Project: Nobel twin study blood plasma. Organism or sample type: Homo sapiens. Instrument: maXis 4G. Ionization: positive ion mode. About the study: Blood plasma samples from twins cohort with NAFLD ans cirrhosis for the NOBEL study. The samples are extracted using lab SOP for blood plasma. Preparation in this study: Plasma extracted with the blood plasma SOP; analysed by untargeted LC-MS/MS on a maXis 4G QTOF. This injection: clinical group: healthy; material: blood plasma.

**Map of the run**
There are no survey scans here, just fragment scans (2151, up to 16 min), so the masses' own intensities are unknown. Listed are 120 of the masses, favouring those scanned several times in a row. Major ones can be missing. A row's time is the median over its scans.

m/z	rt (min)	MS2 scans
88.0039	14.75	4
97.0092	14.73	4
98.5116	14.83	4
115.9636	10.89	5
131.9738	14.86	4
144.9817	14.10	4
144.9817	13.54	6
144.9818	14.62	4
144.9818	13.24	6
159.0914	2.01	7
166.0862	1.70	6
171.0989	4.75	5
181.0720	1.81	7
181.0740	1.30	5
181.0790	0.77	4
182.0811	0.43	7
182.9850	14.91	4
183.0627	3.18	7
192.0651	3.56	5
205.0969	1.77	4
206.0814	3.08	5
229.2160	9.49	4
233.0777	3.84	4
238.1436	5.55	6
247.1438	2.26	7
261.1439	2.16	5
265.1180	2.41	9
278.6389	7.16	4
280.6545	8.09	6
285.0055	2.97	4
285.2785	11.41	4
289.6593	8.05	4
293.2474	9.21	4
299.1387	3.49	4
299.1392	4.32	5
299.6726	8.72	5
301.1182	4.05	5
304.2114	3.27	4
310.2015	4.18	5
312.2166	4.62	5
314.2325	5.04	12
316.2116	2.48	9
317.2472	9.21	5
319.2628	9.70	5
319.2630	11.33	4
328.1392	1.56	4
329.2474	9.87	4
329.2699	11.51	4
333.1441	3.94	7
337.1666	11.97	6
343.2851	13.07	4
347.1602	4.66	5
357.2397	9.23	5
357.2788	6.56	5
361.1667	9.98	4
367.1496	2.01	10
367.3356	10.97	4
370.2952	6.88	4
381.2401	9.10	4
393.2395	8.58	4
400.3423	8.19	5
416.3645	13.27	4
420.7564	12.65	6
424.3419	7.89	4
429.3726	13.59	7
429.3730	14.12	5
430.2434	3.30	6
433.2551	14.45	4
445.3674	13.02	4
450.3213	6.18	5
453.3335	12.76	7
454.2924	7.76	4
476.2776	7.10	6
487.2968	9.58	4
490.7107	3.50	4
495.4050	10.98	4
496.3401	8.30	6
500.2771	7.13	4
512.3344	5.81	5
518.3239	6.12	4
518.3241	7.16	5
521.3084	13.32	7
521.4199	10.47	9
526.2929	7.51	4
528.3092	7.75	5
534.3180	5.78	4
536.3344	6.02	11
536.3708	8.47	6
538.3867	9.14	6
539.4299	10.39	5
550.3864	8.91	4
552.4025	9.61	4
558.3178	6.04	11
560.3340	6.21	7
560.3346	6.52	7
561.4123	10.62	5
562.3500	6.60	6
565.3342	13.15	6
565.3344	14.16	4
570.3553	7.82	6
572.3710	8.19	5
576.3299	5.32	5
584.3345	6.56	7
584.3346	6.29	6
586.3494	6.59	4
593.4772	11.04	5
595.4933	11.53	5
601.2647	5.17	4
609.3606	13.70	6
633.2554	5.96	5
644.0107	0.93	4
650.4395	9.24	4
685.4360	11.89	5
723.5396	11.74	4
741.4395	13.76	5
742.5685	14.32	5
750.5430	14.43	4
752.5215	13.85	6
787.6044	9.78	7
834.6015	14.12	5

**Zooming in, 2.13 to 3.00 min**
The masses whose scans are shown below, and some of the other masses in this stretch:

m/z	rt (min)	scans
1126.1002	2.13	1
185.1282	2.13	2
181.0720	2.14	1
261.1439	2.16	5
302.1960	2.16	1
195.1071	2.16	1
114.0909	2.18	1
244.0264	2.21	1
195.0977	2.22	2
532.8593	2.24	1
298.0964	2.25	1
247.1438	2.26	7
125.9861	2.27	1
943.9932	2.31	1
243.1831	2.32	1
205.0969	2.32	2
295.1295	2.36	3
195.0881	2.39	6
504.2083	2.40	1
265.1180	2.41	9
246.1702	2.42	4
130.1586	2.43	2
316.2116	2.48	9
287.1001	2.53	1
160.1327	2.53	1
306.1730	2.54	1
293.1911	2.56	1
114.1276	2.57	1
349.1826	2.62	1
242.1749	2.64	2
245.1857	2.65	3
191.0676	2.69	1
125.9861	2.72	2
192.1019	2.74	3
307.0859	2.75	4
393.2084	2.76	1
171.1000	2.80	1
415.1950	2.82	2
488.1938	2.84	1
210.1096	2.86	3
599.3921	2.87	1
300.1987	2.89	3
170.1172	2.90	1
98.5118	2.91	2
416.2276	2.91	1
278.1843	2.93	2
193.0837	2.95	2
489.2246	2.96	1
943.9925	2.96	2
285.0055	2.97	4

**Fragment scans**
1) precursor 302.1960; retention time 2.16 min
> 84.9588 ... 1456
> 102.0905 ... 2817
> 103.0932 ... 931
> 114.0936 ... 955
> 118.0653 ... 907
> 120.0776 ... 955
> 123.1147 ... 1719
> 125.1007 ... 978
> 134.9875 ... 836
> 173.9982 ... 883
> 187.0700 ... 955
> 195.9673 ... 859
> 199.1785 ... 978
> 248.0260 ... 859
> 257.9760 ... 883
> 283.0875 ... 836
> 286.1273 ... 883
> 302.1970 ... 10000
No confident match or formula.

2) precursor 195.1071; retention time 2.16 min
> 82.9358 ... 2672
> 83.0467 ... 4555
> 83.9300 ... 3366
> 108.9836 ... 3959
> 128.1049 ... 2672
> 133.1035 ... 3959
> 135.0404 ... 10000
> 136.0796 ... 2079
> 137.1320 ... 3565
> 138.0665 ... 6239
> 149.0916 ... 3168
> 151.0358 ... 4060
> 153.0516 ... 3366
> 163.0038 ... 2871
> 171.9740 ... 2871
Fragments with one fitting formula: 149.0916 C5H13N2O3+.

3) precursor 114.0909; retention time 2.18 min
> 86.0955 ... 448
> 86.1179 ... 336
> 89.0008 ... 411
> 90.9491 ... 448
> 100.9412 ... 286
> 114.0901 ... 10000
Ion formula probably C6H12NO+.

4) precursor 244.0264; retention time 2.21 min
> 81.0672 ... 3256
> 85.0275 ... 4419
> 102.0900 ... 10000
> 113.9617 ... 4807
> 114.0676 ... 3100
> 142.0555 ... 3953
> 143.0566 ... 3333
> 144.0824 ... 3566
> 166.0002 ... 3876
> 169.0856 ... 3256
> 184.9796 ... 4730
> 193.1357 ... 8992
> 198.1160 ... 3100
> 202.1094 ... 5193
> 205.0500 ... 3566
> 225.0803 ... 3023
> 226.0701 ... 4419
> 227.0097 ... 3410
Fragments with one fitting formula: 85.0275 C4H5O2+.

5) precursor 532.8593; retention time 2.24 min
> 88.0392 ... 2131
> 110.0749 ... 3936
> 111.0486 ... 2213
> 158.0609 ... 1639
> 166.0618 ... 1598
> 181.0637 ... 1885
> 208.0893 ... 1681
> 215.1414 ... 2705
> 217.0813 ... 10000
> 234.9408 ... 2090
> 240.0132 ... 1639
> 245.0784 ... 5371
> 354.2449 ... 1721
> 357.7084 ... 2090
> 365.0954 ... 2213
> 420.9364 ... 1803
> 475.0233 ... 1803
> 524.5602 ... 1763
Fragments with one fitting formula: 88.0392 C3H6NO2+.

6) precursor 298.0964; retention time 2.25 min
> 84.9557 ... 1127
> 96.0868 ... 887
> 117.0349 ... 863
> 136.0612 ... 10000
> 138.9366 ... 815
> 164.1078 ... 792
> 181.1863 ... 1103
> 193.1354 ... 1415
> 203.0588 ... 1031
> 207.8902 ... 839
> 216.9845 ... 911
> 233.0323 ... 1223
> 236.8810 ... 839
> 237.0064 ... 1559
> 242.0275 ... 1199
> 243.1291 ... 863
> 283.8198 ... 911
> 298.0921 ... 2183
[M+H]+ of C11H15N5O3S; a weak lead is 5'-methylthioadenosine, CSCC1OC(n2cnc3c(N)ncnc32)C(O)C1O or something close to it.
Structure candidates for C11H15N5O3S [M+H]+, most likely first: 0.10 5'-methylthioadenosine, CSCC1OC(n2cnc3c(N)ncnc32)C(O)C1O | 0.06 CC1(n2cnc3c(N)ncnc32)OC(CO)C(O)C1S | 0.04 CSC1C(O)C(CO)OC1n1cnc2c(N)ncnc21 | 0.80 none of these
Assigned peaks: 136.0612: C5H6N5+ loss of C6H10O3S | 203.0588: C6H11N4O2S+ loss of C5H5NO

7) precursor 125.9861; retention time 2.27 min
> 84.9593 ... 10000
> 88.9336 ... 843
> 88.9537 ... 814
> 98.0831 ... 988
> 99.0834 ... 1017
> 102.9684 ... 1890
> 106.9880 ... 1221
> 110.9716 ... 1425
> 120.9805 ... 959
Likely calcium adduct ion: CaC3H4NO2+.

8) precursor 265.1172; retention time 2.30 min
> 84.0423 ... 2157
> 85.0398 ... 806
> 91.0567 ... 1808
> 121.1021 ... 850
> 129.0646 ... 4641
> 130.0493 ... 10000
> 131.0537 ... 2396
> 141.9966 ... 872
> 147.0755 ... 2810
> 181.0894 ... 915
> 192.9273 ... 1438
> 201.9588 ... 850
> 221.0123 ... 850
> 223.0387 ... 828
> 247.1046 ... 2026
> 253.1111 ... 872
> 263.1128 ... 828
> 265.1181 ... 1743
Likely Phenylacetylglutamine, NC(=O)CCC(NC(=O)Cc1ccccc1)C(=O)O or a close isomer (C13H16N2O4, [M+H]+).
Structure candidates for C13H16N2O4 [M+H]+, most likely first: 0.36 Phenylacetylglutamine, NC(=O)CCC(NC(=O)Cc1ccccc1)C(=O)O | 0.64 none of these
Assigned peaks: 85.0398: C3H5N2O+ loss of C10H12O3 | 129.0646: C5H9N2O2+ loss of C8H8O2 | 130.0493: C5H8NO3+ loss of C8H9NO | 147.0755: C5H11N2O3+ loss of C8H6O | 265.1181: C13H17N2O4+ precursor

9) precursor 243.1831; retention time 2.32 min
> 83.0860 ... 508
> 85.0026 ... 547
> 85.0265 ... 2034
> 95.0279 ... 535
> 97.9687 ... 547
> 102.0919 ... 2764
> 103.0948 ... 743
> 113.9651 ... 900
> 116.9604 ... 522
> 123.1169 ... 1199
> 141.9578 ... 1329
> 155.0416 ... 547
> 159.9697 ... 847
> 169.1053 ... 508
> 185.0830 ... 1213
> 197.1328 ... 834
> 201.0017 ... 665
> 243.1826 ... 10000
Fragments with one fitting formula: 123.1169 C9H15+.

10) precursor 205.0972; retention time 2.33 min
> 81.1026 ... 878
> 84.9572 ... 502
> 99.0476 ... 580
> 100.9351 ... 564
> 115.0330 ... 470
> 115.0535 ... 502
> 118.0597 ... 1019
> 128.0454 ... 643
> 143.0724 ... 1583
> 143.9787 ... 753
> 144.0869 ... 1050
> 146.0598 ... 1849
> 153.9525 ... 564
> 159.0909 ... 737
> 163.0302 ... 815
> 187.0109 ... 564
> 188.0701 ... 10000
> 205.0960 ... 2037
C11H13N2O2+; most likely C11H12N2O2 as [M+H]+. No structure assigned.
Structure candidates for C11H12N2O2 [M+H]+, most likely first: 0.26 Tryptophan, NC(Cc1c[nH]c2ccccc12)C(=O)O | 0.04 2-(1H-indol-3-ylmethylamino)acetic acid, O=C(O)CNCc1c[nH]c2ccccc12 | 0.70 none of these
Assigned peaks: 115.0535: C9H7+ loss of C2H6N2O2 | 143.0724: C10H9N+• | 146.0598: C9H8NO+ loss of C2H5NO | 159.0909: C10H11N2+ loss of CH2O2 | 188.0701: C11H10NO2+ loss of NH3 | 205.0960: C11H13N2O2+ precursor

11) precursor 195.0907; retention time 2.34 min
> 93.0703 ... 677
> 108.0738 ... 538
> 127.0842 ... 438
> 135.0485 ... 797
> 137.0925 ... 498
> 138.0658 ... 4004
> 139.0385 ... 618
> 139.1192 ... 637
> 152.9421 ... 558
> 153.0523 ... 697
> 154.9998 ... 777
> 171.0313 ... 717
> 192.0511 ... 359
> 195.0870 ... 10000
Unassigned.

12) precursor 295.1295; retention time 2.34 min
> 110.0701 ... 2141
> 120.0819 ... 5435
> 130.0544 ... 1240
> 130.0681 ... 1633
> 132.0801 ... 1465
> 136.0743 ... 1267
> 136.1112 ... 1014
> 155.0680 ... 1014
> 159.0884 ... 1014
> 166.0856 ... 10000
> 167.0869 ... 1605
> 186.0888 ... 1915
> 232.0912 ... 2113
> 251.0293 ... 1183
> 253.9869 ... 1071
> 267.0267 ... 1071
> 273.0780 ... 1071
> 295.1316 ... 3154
Tentatively Glutamylphenylalanine, NC(CCC(=O)NC(Cc1ccccc1)C(=O)O)C(=O)O (C14H18N2O5, [M+H]+).

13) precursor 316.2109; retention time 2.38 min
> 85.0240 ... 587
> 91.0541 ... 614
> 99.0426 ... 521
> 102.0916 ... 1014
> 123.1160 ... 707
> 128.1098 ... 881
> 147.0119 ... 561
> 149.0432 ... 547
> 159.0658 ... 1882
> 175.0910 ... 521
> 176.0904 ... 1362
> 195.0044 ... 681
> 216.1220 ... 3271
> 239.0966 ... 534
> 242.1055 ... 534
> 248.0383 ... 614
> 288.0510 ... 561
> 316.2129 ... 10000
Fragments with one fitting formula: 159.0658 C8H7N4+, 123.1160 C9H15+, 102.0916 C5H12NO+, 91.0541 C7H7+. Possible markers: 91.0541 (benzyl or tropylium).

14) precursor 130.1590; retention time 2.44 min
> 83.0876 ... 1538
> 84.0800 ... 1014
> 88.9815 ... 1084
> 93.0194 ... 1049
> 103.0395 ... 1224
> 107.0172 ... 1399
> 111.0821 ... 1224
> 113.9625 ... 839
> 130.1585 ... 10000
Ion formula probably C8H20N+.

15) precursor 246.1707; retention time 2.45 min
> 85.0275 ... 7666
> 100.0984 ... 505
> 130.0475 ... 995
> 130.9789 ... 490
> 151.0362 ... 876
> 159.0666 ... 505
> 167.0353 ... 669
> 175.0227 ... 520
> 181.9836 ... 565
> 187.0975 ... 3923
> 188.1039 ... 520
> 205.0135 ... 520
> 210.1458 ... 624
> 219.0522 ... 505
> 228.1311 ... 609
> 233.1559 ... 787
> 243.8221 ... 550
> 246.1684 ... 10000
Composition C12H24NO4+; not identified further. A better scan would help confirm this.
Assigned peaks: 85.0275: C4H5O2+ loss of C8H19NO2 | 246.1684: C12H24NO4+ precursor

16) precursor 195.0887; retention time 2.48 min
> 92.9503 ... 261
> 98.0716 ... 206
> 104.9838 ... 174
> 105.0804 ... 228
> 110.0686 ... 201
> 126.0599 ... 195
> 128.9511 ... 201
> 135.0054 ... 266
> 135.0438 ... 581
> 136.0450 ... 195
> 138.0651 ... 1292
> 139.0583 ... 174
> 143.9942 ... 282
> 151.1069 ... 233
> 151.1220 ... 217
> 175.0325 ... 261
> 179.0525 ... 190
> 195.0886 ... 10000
Unassigned.

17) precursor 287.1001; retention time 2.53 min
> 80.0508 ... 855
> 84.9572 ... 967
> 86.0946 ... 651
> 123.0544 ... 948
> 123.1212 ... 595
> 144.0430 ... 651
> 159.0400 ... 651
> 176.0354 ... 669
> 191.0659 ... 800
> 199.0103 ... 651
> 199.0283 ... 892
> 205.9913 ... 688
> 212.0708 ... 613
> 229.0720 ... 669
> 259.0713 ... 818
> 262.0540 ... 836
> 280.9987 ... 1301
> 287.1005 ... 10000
Ion formula probably C13H16N2NaO4+. A better scan would help confirm this.

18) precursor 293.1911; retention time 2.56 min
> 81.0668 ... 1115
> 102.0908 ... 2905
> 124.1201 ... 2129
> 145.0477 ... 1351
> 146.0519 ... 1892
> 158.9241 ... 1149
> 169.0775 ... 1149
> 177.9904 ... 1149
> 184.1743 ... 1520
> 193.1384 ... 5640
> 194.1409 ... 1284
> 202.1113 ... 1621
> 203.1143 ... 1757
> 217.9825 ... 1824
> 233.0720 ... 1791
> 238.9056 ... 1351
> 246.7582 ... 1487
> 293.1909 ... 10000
No annotation.

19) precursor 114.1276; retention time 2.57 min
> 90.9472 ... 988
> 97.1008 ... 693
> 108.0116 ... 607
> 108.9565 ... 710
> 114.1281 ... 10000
Composition C7H16N+; not identified further.

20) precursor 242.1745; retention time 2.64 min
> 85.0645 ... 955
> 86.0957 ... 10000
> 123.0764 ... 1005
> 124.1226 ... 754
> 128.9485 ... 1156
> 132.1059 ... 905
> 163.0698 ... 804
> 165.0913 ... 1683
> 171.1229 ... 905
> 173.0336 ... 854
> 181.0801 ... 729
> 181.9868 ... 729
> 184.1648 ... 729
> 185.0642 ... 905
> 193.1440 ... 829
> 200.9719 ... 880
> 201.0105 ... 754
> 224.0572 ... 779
C13H24NO3+; most likely C13H23NO3 as [M+H]+. No structure assigned. Class: Carboxylic acids and derivatives.
Structure candidates for C13H23NO3 [M+H]+, most likely first: 0.06 2-(hept-6-enoylamino)hexanoic acid, C=CCCCCC(=O)NC(CCCC)C(=O)O | 0.05 2-(3-cyclobutylpropanoylamino)-4-methylpentanoic acid, CC(C)CC(NC(=O)CCC1CCC1)C(=O)O | 0.04 C=CCCCCC(=O)NC(CC(C)C)C(=O)O (in silico) | 0.85 none of these
Assigned peaks: 85.0645: C5H9O+ loss of C8H15NO2 | 86.0957: C5H12N+ loss of C8H12O3 | 165.0913: C10H13O2+

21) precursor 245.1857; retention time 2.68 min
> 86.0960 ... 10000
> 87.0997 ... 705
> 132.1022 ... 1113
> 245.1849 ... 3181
C12H25N2O3+; most likely C12H24N2O3 as [M+H]+. No structure assigned.
Structure candidates for C12H24N2O3 [M+H]+, most likely first: 0.06 Isoleucylisoleucine, CCC(C)C(N)C(=O)NC(C(=O)O)C(C)CC | 0.05 Leucylleucine, CC(C)CC(N)C(=O)NC(CC(C)C)C(=O)O | 0.05 H-Leu-Ile-OH, CCC(C)C(NC(=O)C(N)CC(C)C)C(=O)O | 0.04 H-Ile-Leu-OH, CCC(C)C(N)C(=O)NC(CC(C)C)C(=O)O | 0.80 none of these
Assigned peaks: 86.0960: C5H12N+ loss of C7H13NO3 | 132.1022: C6H14NO2+ loss of C6H11NO | 245.1849: C12H25N2O3+ precursor

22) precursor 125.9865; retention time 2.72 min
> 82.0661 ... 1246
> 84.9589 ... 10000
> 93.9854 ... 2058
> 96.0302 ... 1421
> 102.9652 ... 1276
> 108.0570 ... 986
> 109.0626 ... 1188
Reads as inorganic or metal-containing ion. A better scan would help confirm this.

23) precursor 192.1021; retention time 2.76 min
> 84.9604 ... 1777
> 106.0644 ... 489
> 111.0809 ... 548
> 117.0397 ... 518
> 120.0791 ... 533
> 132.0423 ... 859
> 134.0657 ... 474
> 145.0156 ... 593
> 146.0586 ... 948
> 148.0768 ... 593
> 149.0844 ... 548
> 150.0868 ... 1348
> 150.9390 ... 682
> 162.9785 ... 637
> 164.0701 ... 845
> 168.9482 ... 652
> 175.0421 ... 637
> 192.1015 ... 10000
Ion formula probably C11H14NO2+. A better scan would help confirm this.

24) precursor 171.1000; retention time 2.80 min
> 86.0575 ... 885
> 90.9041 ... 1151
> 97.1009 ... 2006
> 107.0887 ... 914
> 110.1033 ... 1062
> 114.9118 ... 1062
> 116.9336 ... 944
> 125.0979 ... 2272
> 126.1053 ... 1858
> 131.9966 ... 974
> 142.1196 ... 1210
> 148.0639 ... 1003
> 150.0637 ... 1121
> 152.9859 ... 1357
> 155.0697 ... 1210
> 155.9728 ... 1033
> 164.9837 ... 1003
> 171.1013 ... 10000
Fragments with one fitting formula: 155.0697 C8H11O3+, 97.1009 C7H13+.

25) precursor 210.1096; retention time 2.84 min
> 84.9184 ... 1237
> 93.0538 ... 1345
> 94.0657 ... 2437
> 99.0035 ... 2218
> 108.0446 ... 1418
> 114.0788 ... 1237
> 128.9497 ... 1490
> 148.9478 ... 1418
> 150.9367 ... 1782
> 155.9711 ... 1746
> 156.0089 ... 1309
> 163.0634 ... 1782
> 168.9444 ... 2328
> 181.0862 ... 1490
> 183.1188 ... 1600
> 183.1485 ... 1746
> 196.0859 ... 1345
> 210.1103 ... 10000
Composition C9H17NNaO3+; not identified further. Another ion of the same compound would help confirm this. Much of the strong signal is not assigned to this ion.

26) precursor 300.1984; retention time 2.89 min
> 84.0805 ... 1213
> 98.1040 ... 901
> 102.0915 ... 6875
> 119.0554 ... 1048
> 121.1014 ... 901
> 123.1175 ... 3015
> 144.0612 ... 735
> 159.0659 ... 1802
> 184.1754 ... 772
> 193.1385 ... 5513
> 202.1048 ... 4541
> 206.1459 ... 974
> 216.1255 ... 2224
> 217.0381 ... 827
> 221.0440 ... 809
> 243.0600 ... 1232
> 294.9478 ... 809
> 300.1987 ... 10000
Fragments with one fitting formula: 102.0915 C5H12NO+, 84.0805 C5H10N+. Possible markers: 84.0805 (lysine or pipecolate immonium).

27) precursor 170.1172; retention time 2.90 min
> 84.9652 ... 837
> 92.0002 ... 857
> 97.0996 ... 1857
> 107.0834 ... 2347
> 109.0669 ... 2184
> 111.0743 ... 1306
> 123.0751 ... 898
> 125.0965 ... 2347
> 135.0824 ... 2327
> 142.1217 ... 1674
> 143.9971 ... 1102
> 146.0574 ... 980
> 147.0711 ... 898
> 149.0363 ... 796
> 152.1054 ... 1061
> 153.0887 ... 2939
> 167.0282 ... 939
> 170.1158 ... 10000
Composition C9H16NO2+; not identified further.

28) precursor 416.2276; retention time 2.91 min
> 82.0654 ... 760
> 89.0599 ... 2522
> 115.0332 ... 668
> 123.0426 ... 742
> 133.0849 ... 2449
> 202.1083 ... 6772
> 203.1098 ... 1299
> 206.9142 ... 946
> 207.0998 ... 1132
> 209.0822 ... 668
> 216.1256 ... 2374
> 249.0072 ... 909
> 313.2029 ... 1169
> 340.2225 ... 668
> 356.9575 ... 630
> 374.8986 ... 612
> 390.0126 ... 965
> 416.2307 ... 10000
Fragments with one fitting formula: 89.0599 C4H9O2+, 82.0654 C5H8N+. Possible markers: 89.0599 (polyethylene glycol unit).

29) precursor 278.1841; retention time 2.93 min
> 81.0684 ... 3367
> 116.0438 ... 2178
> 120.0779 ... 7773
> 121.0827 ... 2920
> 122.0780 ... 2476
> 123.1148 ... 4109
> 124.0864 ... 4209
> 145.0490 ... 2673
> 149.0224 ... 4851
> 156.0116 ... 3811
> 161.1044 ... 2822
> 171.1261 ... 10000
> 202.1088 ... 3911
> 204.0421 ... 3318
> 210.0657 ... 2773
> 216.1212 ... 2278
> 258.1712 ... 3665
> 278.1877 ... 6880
Fragments with one fitting formula: 124.0864 C6H10N3+.

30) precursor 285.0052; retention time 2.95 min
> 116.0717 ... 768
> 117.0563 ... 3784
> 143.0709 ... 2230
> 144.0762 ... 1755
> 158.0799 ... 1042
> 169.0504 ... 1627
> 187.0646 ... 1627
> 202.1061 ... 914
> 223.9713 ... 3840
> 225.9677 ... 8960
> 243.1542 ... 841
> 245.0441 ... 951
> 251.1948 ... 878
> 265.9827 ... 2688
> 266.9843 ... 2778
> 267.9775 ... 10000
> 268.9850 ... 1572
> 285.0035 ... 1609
Neutral losses: NH3 to 267.9775.

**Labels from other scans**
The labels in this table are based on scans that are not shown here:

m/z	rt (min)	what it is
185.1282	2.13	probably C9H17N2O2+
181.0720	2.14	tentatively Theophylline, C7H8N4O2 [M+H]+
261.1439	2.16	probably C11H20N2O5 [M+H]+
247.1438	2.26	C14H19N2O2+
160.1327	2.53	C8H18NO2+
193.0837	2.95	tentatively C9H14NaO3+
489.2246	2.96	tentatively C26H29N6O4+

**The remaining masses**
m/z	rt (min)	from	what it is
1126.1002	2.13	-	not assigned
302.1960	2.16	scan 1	not assigned
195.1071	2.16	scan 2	not assigned
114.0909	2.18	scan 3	tentatively C6H12NO+
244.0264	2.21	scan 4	not assigned
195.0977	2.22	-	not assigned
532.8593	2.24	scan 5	not assigned
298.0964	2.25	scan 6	tentatively 5'-methylthioadenosine or an isomer, C11H15N5O3S [M+H]+
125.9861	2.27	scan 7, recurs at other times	probably a calcium adduct ion (perhaps background, or a peak's tail)
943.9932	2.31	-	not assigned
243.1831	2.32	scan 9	not assigned
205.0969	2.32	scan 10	probably C11H12N2O2 [M+H]+
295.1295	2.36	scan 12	tentatively Glutamylphenylalanine, C14H18N2O5 [M+H]+
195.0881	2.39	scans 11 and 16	not assigned
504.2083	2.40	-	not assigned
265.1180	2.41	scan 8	likely Phenylacetylglutamine or an isomer, C13H16N2O4 [M+H]+
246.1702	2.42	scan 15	probably C12H24NO4+
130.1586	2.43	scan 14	tentatively C8H20N+
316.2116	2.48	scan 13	not assigned
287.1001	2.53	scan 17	tentatively C13H16N2NaO4+
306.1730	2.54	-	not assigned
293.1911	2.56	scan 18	not assigned
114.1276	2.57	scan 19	probably C7H16N+
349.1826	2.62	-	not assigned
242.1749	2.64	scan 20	probably C13H23NO3 [M+H]+
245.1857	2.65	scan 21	probably C12H24N2O3 [M+H]+
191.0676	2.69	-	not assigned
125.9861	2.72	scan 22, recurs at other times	probably an inorganic or metal-containing ion (perhaps background, or a peak's tail)
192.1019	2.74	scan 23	tentatively C11H14NO2+
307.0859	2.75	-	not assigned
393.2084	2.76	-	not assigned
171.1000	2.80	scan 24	not assigned
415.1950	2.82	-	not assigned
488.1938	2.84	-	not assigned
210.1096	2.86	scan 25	probably C9H17NNaO3+ (the spectrum may be mixed)
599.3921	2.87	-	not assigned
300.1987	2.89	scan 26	not assigned
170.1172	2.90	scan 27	probably C9H16NO2+
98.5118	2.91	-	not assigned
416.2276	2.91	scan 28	not assigned
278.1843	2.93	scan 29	not assigned
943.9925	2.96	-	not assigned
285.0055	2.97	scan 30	not assigned